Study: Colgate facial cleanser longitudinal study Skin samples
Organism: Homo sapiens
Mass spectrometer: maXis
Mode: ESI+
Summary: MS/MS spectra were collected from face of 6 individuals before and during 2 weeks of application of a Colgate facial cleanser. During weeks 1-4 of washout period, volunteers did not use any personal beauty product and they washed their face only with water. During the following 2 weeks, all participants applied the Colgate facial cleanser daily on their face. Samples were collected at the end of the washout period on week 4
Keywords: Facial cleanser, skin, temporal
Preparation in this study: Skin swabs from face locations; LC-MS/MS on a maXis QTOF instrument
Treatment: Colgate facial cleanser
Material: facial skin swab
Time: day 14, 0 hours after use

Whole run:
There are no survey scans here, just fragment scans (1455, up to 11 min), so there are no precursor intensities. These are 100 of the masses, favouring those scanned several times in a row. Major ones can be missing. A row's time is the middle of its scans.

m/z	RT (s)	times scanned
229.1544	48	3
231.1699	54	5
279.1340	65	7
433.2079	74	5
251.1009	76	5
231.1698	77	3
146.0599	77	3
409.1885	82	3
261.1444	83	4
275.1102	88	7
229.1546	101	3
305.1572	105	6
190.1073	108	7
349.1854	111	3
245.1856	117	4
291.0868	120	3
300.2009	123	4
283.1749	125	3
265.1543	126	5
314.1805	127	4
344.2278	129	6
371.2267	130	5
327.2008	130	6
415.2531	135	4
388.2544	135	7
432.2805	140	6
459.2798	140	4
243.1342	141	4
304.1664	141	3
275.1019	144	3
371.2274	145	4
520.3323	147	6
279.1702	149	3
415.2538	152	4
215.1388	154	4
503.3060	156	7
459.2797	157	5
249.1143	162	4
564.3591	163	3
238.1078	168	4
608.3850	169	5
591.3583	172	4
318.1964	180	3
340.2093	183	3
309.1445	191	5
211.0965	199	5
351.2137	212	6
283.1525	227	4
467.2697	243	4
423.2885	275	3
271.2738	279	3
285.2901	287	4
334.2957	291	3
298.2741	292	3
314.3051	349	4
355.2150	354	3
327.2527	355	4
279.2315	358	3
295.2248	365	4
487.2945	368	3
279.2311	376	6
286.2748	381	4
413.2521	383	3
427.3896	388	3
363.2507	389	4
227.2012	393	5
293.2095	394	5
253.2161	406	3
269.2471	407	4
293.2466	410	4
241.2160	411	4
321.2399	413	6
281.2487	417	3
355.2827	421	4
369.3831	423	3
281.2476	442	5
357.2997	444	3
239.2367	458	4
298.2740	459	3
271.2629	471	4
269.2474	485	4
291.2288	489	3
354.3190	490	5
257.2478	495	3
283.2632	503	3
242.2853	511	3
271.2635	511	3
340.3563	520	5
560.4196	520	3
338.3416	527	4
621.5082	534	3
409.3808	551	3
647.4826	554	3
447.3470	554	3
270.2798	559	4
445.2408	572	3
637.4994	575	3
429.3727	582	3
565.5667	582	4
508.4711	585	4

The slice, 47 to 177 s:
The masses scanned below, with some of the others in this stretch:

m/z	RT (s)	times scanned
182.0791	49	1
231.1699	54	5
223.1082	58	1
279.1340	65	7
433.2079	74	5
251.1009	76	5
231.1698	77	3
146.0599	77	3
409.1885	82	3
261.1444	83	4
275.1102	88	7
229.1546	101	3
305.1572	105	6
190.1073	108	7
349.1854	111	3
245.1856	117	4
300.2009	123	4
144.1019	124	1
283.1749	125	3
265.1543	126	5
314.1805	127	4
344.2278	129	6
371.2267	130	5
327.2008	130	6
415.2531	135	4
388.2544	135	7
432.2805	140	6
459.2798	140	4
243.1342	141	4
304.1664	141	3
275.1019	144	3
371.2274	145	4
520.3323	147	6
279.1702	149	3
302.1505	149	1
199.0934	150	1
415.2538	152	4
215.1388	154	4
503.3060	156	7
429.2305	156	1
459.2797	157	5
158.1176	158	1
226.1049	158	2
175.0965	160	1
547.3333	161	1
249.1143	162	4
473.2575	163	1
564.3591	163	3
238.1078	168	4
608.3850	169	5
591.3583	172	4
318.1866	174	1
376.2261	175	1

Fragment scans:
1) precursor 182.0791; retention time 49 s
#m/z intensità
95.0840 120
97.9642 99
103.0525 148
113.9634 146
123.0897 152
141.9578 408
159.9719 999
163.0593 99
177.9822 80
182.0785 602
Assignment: Reads as inorganic or metal-containing ion. (p = 0.80)

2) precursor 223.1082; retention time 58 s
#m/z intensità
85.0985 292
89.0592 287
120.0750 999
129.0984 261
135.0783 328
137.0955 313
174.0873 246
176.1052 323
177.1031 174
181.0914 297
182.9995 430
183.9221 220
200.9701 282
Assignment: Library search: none. No confident formula. Precursor loses CH2O2 to 177.1031. Small ions: 89.0592 C4H9O2+.

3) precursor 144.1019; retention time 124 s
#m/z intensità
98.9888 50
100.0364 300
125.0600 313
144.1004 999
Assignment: The ion is C7H14NO2+.

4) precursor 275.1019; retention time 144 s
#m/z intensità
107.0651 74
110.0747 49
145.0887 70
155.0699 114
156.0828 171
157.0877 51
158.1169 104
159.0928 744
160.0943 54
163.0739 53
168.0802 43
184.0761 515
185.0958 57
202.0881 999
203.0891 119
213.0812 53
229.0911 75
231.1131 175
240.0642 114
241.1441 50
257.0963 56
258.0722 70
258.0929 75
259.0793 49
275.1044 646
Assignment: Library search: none. No confident formula. Precursor loses H2O + NH3 to 240.0642, CO2 to 231.1131.

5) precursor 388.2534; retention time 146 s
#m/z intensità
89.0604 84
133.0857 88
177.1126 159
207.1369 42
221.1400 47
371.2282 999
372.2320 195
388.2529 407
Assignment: Likely Octaethylene glycol, OCCOCCOCCOCCOCCOCCOCCOCCO (C16H34O9, [M+NH4]+). (p = 0.87). Class: Organooxygen compounds.
Annotated peaks:
  388.2529 precursor
  371.2282 C16H35O9+ (NH3 lost)
  207.1369 C13H19O2+
  177.1126 C8H17O4+ (piece *CCOCCOCCOCCO)
  133.0857 C6H13O3+ (piece *CCOCCOCCO)
  89.0604 C4H9O2+ (piece *CCOCCO)
Ranked candidates for C16H34O9 [M+NH4]+:
  Octaethylene glycol, OCCOCCOCCOCCOCCOCCOCCOCCO: 87%
  not listed: 13%

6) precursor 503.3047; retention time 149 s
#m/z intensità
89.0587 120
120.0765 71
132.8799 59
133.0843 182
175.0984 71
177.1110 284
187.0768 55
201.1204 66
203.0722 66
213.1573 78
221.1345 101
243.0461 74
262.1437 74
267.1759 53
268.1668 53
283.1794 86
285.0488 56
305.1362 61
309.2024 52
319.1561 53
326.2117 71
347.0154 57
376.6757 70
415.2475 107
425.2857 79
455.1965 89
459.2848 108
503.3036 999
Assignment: Likely undecaethylene glycol, OCCOCCOCCOCCOCCOCCOCCOCCOCCOCCOCCO (C22H46O12, [M+H]+).

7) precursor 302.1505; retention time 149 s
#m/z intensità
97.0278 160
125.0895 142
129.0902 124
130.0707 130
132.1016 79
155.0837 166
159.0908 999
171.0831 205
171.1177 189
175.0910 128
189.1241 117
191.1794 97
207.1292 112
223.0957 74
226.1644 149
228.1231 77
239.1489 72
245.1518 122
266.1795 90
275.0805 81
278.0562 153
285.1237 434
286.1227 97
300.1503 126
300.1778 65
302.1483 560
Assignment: C16H20N3O3+; most likely C16H19N3O3 as [M+H]+. No structure assigned. A better scan would help confirm this. (p = 0.83).
Annotated peaks:
  302.1483 precursor
  285.1237 C16H17N2O3+ (NH3 lost)
  171.1177 C13H15+
  159.0908 C10H11N2+
  132.1016 C6H14NO2+
  129.0902 C7H13O2+
  97.0278 C5H5O2+
Ranked candidates for C16H19N3O3 [M+H]+:
  trp-pro, NC(Cc1c[nH]c2ccccc12)C(=O)N1CCCC1C(=O)O: 15%
  not listed: 85%

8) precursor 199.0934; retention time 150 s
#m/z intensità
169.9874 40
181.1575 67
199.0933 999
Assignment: The ion is C8H16NaO4+. Another ion of the same compound would help confirm this.

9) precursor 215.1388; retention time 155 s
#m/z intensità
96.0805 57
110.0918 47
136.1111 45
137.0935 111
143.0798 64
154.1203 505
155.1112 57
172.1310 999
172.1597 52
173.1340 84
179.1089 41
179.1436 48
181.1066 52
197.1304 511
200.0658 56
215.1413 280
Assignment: The ion is C10H19N2O3+. A better scan would help confirm this. Much of the strong signal is not assigned to this ion.

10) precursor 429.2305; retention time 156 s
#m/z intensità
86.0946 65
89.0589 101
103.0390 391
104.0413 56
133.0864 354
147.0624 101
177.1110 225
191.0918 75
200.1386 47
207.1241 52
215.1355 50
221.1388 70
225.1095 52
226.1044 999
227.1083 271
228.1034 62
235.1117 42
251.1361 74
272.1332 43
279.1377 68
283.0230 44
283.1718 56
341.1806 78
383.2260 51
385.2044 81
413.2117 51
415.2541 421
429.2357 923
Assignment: Best ion formula, uncertain: C18H37O11+. A better scan would help confirm this. (p = 0.82).
Annotated peaks:
  429.2357 precursor
  385.2044 C16H33O10+ (C2H4O lost)
  383.2260 C17H35O9+ (CH2O2 lost)
  341.1806 C14H29O9+ (C4H8O2 lost)
  235.1117 C17H15O+
  221.1388 C10H21O5+
  191.0918 C8H15O5+
  177.1110 C8H17O4+
  133.0864 C6H13O3+
  103.0390 C4H7O3+
  89.0589 C4H9O2+

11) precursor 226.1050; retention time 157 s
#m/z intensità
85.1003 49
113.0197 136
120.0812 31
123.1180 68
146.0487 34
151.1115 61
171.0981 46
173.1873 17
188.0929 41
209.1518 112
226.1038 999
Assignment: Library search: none. No confident formula. Small ions: 85.1003 C6H13+.

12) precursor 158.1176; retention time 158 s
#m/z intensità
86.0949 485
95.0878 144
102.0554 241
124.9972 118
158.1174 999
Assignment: Best ion formula, uncertain: C8H16NO2+. A better scan would help confirm this.

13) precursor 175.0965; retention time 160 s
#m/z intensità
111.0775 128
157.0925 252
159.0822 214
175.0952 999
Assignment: C8H15O4+; most likely C8H14O4 as [M+H]+. No structure assigned.

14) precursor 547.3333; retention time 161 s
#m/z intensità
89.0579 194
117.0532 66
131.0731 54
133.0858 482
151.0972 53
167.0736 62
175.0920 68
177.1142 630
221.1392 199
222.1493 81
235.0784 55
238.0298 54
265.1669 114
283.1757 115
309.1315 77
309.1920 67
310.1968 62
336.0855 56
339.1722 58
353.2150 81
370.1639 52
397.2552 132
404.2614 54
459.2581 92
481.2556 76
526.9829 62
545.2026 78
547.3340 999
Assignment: Best ion formula, uncertain: C24H51O13+.

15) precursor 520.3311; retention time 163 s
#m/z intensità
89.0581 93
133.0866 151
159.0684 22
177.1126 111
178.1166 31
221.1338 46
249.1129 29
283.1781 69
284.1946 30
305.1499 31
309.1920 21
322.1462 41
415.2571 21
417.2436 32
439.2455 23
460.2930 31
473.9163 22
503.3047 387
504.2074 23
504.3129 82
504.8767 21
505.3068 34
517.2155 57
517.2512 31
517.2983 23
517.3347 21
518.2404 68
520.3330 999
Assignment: Likely undecaethylene glycol, OCCOCCOCCOCCOCCOCCOCCOCCOCCOCCOCCO (C22H46O12, [M+NH4]+). (p = 0.83).
Annotated peaks:
  520.3330 precursor
  503.3047 C22H47O12+ (NH3 lost)
  249.1129 C14H17O4+
  221.1338 C17H17+
  177.1126 C8H17O4+ (piece *CCOCCOCCOCCO)
  133.0866 C6H13O3+ (piece *CCOCCOCCO)
Ranked candidates for C22H46O12 [M+NH4]+:
  undecaethylene glycol, OCCOCCOCCOCCOCCOCCOCCOCCOCCOCCOCCO: 83%
  not listed: 17%

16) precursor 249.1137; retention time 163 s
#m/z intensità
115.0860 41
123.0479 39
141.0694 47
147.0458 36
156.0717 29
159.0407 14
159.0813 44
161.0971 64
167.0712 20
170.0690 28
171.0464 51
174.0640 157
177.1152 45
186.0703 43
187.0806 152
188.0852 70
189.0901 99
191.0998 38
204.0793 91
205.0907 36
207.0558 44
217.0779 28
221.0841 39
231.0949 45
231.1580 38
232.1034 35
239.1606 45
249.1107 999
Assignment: The ion is C14H17O4+. A better scan would help confirm this.

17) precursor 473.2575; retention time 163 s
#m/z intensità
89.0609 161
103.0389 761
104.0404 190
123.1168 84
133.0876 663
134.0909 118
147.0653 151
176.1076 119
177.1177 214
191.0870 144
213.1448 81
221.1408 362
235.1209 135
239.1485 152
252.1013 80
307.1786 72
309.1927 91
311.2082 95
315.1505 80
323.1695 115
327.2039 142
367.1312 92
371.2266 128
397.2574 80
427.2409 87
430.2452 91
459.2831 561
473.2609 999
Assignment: Best ion formula, uncertain: C20H41O12+.

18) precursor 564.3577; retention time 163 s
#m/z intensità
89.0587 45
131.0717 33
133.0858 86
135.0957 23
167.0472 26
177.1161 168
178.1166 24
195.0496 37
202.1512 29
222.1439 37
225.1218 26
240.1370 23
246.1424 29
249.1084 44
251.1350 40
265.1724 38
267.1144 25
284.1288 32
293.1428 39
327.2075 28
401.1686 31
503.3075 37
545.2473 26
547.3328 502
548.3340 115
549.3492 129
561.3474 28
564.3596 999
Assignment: Likely dodecaethylene glycol, OCCOCCOCCOCCOCCOCCOCCOCCOCCOCCOCCOCCO (C24H50O13, [M+NH4]+). A better scan would help confirm this. (p = 0.78).
Annotated peaks:
  564.3596 precursor
  547.3328 C24H51O13+ (NH3 lost)
  503.3075 C22H47O12+ (piece *OCCOCCOCCOCCOCCOCCOCCOCCOCCOCCOCCO)
  284.1288 C17H18NO3+
  240.1370 C16H18NO+
  195.0496 C6H11O7+
  133.0858 C6H13O3+ (piece *CCOCCOCCO)
  89.0587 C4H9O2+ (piece *CCOCCO)
Ranked candidates for C24H50O13 [M+NH4]+:
  dodecaethylene glycol, OCCOCCOCCOCCOCCOCCOCCOCCOCCOCCOCCOCCO: 78%
  COC(COCCOCCOCCOCCOCCOCCOCCOCCOCCOCCO)OC: 4%
  not listed: 18%

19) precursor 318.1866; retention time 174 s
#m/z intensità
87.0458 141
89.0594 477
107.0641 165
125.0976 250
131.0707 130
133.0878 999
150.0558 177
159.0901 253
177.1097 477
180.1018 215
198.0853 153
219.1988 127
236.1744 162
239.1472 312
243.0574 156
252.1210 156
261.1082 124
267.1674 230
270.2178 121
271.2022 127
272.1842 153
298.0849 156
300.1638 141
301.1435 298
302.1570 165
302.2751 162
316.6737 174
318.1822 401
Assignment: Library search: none. Formula candidates: C14H28N3O3S+, score 0.18. Small ions: 89.0594 C4H9O2+.

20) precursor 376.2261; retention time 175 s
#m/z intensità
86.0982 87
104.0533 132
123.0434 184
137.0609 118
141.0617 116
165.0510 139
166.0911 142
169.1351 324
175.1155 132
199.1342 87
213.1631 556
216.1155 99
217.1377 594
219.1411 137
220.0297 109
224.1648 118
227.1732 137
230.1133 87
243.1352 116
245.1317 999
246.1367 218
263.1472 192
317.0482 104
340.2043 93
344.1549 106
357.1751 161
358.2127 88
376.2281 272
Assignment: C17H34N3O4S+; most likely C17H33N3O4S as [M+H]+. No structure assigned. (p = 0.75).
Annotated peaks:
  376.2281 precursor
  358.2127 C17H32N3O3S+ (H2O lost)
  340.2043 C17H30N3O2S+ (2 H2O lost)
  263.1472 C16H23OS+
  245.1317 C11H21N2O2S+
  243.1352 C11H19N2O4+
  230.1133 C9H16N3O4+
  227.1732 C12H23N2O2+
  224.1648 C13H22NO2+
  217.1377 C10H21N2OS+
  216.1155 C9H18N3OS+
  213.1631 C16H21+
  199.1342 C11H19O3+
  175.1155 C9H19OS+
  123.0434 C7H7O2+
  104.0533 C4H10NS+
Ranked candidates for C17H33N3O4S [M+H]+:
  Met-Ile-Ile, CCC(C)C(NC(=O)C(NC(=O)C(N)CCSC)C(C)CC)C(=O)O: 14%
  Met-Ile-Leu, CCC(C)C(NC(=O)C(N)CCSC)C(=O)NC(CC(C)C)C(=O)O: 7%
  Leu-Met-Ile, CCC(C)C(NC(=O)C(CCSC)NC(=O)C(N)CC(C)C)C(=O)O: 7%
  Ile-Met-Leu, CCC(C)C(N)C(=O)NC(CCSC)C(=O)NC(CC(C)C)C(=O)O: 6%
  Ile-Met-Ile, CCC(C)C(N)C(=O)NC(CCSC)C(=O)NC(C(=O)O)C(C)CC: 5%
  not listed: 61%

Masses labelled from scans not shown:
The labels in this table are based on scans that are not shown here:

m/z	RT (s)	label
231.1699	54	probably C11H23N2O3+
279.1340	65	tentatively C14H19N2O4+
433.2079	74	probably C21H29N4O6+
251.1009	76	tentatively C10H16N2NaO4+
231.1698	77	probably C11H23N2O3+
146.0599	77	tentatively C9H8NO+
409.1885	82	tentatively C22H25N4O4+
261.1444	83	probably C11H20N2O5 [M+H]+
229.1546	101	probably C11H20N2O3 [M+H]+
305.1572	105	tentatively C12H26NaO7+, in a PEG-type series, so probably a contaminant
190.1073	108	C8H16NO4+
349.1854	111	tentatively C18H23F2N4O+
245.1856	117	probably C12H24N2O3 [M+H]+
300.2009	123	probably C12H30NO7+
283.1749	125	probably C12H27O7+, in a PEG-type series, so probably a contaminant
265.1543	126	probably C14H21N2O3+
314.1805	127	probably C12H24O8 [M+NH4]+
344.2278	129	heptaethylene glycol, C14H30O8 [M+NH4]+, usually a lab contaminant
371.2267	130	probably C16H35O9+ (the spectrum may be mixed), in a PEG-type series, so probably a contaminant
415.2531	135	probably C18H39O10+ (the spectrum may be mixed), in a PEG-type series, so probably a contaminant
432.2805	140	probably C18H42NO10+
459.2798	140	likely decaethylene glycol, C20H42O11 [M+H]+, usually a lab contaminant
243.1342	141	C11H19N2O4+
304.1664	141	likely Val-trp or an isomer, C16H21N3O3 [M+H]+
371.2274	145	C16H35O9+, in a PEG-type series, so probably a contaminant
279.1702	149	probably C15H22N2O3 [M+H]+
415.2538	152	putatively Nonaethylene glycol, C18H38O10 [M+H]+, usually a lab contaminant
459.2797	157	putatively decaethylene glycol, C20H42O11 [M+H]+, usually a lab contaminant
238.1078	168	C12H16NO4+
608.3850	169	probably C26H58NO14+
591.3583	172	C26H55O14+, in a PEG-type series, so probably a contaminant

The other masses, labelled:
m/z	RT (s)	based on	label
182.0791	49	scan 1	probably an inorganic or metal-containing ion
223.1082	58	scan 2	unassigned
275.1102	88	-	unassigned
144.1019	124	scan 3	probably C7H14NO2+
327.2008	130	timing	probably [M+H]+ of the molecule that gives 344.2278 (heptaethylene glycol), usually a lab contaminant
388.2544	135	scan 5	likely Octaethylene glycol, C16H34O9 [M+NH4]+, usually a lab contaminant
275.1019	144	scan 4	unassigned
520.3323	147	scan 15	likely undecaethylene glycol, C22H46O12 [M+NH4]+, usually a lab contaminant
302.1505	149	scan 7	probably C16H19N3O3 [M+H]+
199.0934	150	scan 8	probably C8H16NaO4+
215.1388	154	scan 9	probably C10H19N2O3+ (the spectrum may be mixed)
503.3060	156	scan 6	likely undecaethylene glycol, C22H46O12 [M+H]+, usually a lab contaminant
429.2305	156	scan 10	tentatively C18H37O11+
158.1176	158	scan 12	tentatively C8H16NO2+
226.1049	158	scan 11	unassigned
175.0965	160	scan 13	probably C8H14O4 [M+H]+
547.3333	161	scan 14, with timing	probably [M+H]+ of the molecule that gives 564.3591 (likely dodecaethylene glycol), usually a lab contaminant
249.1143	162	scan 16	probably C14H17O4+
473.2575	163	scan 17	tentatively C20H41O12+
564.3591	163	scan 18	likely dodecaethylene glycol, C24H50O13 [M+NH4]+, usually a lab contaminant
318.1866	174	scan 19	unassigned
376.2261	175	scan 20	probably C17H33N3O4S [M+H]+

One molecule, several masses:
- At 129 s, 2 masses probably come from one molecule, heptaethylene glycol (C14H30O8), usually a lab contaminant: 344.2278 [M+NH4]+ and 327.2008 [M+H]+.
- At 163 s, 2 masses probably come from one molecule, likely dodecaethylene glycol (C24H50O13), usually a lab contaminant: 564.3591 [M+NH4]+ and 547.3333 [M+H]+.